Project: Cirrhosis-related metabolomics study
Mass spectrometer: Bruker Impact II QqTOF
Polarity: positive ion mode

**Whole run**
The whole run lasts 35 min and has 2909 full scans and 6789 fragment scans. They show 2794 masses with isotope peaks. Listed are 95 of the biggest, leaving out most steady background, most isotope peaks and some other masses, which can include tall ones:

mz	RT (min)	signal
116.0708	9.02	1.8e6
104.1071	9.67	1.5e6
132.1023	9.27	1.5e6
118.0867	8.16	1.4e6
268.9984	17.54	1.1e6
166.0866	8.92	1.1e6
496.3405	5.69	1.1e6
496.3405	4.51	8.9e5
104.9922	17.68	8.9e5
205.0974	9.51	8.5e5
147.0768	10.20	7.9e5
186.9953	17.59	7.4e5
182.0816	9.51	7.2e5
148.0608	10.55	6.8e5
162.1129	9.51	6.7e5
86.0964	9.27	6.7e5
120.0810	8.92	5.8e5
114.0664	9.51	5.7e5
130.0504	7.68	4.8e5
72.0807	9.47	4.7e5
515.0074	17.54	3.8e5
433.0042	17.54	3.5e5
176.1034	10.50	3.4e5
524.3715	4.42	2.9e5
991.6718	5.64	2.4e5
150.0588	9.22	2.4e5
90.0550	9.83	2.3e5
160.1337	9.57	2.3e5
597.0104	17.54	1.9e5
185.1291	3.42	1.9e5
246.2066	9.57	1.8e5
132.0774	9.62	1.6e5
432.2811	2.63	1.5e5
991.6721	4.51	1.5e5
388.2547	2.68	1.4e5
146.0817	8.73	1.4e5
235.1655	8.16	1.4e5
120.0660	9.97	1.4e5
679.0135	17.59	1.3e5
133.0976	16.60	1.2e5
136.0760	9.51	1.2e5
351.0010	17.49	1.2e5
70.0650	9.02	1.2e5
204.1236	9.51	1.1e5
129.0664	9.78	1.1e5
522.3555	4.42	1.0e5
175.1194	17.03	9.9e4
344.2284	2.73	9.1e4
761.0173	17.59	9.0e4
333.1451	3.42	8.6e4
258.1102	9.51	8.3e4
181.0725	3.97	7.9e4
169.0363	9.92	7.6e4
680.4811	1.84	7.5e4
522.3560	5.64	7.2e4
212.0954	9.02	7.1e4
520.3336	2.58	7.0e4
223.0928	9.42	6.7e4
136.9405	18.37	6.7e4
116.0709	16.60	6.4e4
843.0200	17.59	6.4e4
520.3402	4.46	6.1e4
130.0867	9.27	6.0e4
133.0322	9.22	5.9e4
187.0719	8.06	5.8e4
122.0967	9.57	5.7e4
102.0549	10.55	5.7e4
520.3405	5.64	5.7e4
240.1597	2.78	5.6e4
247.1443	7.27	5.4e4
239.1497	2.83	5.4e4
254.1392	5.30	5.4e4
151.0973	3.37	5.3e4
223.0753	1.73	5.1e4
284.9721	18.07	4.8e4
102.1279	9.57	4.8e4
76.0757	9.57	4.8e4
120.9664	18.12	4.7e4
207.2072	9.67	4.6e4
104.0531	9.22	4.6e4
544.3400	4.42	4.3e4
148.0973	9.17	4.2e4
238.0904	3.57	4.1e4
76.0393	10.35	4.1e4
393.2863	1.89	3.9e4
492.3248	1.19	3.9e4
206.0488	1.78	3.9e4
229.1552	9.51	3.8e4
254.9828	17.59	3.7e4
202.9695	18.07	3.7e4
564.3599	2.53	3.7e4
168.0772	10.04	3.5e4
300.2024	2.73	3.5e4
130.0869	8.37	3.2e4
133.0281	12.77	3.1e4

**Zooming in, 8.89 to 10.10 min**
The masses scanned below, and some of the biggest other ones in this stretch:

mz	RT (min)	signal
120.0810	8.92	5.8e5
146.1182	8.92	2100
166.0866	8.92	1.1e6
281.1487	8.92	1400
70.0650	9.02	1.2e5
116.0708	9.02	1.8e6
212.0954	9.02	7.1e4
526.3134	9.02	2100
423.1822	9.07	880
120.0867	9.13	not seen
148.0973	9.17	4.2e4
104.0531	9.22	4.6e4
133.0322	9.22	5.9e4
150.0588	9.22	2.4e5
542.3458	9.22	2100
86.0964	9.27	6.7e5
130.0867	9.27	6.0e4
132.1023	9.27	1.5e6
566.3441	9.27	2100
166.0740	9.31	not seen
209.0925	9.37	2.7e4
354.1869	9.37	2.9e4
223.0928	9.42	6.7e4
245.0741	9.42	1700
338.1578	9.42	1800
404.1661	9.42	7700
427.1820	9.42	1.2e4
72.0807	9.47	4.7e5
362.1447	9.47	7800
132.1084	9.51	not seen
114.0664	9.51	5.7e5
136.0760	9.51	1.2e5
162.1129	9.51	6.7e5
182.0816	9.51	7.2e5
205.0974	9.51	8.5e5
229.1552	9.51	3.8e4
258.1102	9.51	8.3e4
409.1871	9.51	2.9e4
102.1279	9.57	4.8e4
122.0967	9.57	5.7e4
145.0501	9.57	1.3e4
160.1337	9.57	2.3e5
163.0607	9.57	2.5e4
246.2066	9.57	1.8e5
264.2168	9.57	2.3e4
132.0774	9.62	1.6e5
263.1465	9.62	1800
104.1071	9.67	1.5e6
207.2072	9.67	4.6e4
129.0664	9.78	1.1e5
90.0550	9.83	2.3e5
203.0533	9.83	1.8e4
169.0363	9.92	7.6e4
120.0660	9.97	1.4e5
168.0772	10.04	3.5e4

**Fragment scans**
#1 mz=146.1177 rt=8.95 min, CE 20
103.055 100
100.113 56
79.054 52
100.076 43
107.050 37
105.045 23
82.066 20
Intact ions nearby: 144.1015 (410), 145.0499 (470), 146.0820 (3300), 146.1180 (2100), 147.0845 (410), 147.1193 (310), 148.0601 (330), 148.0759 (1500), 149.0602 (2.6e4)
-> The ion is C7H16NO2+. The spectrum may be mixed.
Peak assignments: 100.113: C6H14N+ loss of CH2O2 | 100.076: C5H10NO+ loss of C2H6O | 82.066: C5H8N+ | 79.054: C6H7+

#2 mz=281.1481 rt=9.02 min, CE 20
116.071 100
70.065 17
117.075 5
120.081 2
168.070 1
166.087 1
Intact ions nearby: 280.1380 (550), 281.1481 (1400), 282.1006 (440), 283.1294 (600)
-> Fragments with one fitting formula: 116.071 C5H10NO2+, 70.065 C4H8N+. Candidate ion formulas, none certain: C14H21N2O4+, score 0.21.

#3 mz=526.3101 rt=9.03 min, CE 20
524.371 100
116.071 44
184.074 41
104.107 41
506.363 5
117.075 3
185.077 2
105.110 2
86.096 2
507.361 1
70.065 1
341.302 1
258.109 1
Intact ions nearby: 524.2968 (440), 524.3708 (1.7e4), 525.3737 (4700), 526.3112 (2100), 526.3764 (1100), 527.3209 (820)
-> Fragments with one fitting formula: 116.071 C5H10NO2+, 104.107 C5H14NO+.

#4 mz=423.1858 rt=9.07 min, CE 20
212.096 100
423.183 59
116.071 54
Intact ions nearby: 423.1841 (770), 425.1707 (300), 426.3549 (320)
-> Best ion formula, uncertain: C14H35N2O8S2+. Another ion of the same compound would help confirm this.
Peak assignments: 423.183: C14H35N2O8S2+ (precursor) | 212.096: C7H18NO4S+ | 116.071: C5H10NO2+

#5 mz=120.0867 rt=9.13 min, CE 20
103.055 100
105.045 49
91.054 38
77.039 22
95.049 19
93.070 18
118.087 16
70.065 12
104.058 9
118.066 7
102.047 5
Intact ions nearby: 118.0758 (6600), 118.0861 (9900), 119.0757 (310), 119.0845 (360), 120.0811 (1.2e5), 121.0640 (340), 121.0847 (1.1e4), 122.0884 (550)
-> Unassigned.

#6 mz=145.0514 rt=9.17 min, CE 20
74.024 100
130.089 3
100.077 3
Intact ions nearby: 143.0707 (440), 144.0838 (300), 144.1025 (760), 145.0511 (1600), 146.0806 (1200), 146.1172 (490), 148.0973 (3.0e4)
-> Best ion formula, uncertain: C6H9O4+. This scan alone may not settle the call. Some main peaks are unassigned, so the spectrum may be mixed.

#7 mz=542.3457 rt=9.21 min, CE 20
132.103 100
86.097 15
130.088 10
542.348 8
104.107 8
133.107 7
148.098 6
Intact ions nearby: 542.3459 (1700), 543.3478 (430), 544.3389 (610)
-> Fragments with one fitting formula: 104.107 C5H14NO+, 86.097 C5H12N+.

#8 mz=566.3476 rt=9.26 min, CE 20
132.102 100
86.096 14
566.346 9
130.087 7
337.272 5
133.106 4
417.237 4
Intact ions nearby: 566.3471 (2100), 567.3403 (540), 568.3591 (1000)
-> Fragments with one fitting formula: 86.096 C5H12N+. Candidate ion formulas, none certain: C31H52NO6S+, score 0.09.

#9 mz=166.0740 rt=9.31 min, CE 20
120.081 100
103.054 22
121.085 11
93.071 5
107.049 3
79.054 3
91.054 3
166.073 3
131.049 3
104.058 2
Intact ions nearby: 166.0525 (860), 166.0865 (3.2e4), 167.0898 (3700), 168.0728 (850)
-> Best ion formula, uncertain: C6H8N5O+. This scan alone may not settle the call. Some main peaks are unassigned, so the spectrum may be mixed.

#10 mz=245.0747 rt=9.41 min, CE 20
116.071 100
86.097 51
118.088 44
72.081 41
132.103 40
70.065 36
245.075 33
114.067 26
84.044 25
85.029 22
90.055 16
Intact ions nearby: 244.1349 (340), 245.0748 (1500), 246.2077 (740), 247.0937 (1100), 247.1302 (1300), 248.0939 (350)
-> Tentatively NC(=O)NC1OC(CO)C(O)C(O)C1O (C7H14N2O6, [M+Na]+). Class: Organooxygen compounds. Another ion of the same compound would help confirm this.
Peak assignments: 245.075: C7H14N2NaO6+ (precursor) | 132.103: C6H14NO2+ | 118.088: C5H12NO2+ | 116.071: C5H10NO2+ | 90.055: C3H8NO2+ | 86.097: C5H12N+ | 85.029: C4H5O2+ | 72.081: C4H10N+ | 70.065: C4H8N+

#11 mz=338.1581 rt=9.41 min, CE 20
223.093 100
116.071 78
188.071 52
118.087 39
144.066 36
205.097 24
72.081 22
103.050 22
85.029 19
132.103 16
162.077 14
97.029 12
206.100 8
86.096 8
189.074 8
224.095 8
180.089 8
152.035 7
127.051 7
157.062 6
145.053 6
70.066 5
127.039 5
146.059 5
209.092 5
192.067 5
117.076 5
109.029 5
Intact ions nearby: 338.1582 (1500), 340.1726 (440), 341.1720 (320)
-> Fragments with one fitting formula: 118.087 C5H12NO2+, 116.071 C5H10NO2+, 86.096 C5H12N+, 72.081 C4H10N+, 70.066 C4H8N+.

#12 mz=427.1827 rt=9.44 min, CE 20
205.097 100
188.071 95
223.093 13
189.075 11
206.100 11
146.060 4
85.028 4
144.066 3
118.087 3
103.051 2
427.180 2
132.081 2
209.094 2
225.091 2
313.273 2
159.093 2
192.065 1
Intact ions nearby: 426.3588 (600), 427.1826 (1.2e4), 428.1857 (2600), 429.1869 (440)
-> Candidate ion formulas, none certain: C18H27N4O8+, score 0.13; C22H27N4O3S+, score 0.11.

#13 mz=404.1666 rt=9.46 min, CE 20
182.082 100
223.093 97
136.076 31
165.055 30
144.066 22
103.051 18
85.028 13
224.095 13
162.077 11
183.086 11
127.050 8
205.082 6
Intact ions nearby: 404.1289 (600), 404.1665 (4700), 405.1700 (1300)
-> Candidate ion formulas, none certain: C16H26N3O9+, score 0.37.

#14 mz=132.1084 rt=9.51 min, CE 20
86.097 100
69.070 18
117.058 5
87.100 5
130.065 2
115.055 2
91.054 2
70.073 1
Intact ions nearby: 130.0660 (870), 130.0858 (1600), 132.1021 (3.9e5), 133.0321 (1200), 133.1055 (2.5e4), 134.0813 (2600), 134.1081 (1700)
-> Unassigned.

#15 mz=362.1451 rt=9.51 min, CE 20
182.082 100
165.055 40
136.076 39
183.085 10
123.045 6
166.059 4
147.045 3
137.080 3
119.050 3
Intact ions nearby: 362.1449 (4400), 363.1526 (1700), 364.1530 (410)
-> Neutral losses: C6H12O6 to 182.082. Candidate ion formulas, none certain: C15H24NO9+, score 0.77. If C15H24NO9+: fragment formulas: 182.082 C9H12NO3+, 165.055 C9H9O3+, 123.045 C7H7O2+.

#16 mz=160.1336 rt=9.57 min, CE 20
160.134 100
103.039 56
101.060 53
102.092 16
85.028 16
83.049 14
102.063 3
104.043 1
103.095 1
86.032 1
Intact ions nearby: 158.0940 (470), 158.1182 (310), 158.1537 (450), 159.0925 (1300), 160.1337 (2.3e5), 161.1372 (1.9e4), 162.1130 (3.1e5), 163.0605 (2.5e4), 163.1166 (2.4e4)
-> The ion is C8H18NO2+.
Peak assignments: 160.134: C8H18NO2+ (precursor) | 102.092: C5H12NO+ loss of C3H6O | 101.060: C5H9O2+ loss of C3H9N | 85.028: C4H5O2+ | 83.049: C5H7O+
Structure candidates for C8H18NO2 [M]+, most likely first: (2-hydroxy-4-oxopentyl)-trimethylazanium, CC(=O)CC(O)C[N+](C)(C)C 0.46 | other 0.54

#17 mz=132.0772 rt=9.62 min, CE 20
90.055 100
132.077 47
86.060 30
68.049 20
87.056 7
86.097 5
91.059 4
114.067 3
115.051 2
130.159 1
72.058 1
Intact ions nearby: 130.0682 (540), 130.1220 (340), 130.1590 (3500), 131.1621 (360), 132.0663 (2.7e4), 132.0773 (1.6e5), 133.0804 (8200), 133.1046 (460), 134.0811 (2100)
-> [M+H]+ of Creatine (C4H9N3O2); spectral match. CN(CC(=O)O)C(=N)N.
Peak assignments: 132.077: C4H10N3O2+ (precursor) | 115.051: C4H7N2O2+ loss of NH3 | 114.067: C4H8N3O+ loss of H2O | 90.055: C3H8NO2+ loss of CH2N2 | 87.056: C3H7N2O+ loss of CH3NO

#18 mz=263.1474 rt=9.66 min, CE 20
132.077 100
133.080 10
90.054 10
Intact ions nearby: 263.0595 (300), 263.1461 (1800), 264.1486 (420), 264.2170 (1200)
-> Comes out with scan 17, and together they fit one molecule, C4H9N3O2, as [M+H]+ there and [2M+H]+ here. That would make the ion C8H19N6O4+.
Peak assignments: 132.077: C4H10N3O2+ | 90.054: C3H8NO2+

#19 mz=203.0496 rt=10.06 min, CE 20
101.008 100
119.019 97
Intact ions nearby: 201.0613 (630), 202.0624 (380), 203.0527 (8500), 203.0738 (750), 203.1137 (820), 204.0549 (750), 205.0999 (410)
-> Best ion formula, uncertain: C7H11N2O3S+. This scan alone may not settle the call. Some main peaks are unassigned, so the spectrum may be mixed.

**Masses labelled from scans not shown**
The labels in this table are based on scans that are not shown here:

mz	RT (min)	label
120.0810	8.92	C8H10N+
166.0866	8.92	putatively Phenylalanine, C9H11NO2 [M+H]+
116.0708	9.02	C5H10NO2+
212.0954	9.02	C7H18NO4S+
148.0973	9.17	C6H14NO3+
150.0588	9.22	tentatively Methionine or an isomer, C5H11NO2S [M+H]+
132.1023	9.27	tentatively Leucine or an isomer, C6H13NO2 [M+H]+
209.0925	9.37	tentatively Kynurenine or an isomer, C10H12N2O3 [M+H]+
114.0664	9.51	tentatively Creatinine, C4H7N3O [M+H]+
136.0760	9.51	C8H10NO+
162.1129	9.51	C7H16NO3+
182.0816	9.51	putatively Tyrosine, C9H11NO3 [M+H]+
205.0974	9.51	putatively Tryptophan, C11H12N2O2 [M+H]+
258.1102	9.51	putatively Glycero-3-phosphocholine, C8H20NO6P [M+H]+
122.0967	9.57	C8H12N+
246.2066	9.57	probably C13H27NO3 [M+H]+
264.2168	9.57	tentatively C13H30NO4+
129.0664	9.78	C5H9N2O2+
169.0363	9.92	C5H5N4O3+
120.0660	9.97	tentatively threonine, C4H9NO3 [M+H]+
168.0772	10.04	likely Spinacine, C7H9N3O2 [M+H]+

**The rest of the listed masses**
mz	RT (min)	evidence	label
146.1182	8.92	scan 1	C7H16NO2+ (the spectrum may be mixed)
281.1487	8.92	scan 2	unknown
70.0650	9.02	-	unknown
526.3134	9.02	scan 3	unknown
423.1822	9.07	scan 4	tentatively C14H35N2O8S2+
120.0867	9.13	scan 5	unknown
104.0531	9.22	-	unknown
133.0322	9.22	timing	probably [M+H-NH3]+ of the molecule that gives 150.0588 (tentatively Methionine or an isomer)
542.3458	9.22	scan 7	unknown
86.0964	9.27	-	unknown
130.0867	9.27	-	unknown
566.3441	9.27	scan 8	unknown
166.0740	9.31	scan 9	tentatively C6H8N5O+ (the spectrum may be mixed) (not in the survey scan, so doubtful)
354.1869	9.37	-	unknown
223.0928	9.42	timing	probably [M+H]+ of the molecule that gives 245.0741 (tentatively NC(=O)NC1OC(CO)C(O)C(O)C1O)
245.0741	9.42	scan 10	tentatively NC(=O)NC1OC(CO)C(O)C(O)C1O, C7H14N2O6 [M+Na]+
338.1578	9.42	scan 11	unknown
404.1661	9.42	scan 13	unknown
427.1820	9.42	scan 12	unknown
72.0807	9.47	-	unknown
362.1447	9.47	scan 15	unknown
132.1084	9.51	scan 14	unknown
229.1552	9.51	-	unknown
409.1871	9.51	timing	probably [2M+H]+ of the molecule that gives 205.0974 (putatively Tryptophan)
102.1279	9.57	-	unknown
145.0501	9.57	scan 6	tentatively C6H9O4+ (the spectrum may be mixed)
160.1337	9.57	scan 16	C8H18NO2+
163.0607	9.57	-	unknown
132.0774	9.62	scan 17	putatively Creatine, C4H9N3O2 [M+H]+
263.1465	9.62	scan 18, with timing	probably [2M+H]+ of the molecule that gives 132.0774 (putatively Creatine)
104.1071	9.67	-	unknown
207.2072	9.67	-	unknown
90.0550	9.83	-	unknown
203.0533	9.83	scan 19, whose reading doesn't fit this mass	unknown

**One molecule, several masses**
- At 9.22 min, 2 masses probably come from one molecule, tentatively Methionine or an isomer (C5H11NO2S): 150.0588 [M+H]+ and 133.0322 [M+H-NH3]+.
- At 9.42 min, 2 masses probably come from one molecule, tentatively NC(=O)NC1OC(CO)C(O)C(O)C1O (C7H14N2O6): 245.0741 [M+Na]+ and 223.0928 [M+H]+.
- At 9.51 min, 2 masses probably come from one molecule, putatively Tryptophan (C11H12N2O2): 205.0974 [M+H]+ and 409.1871 [2M+H]+.
- At 9.62 min, 2 masses probably come from one molecule, putatively Creatine (C4H9N3O2): 132.0774 [M+H]+ and 263.1465 [2M+H]+.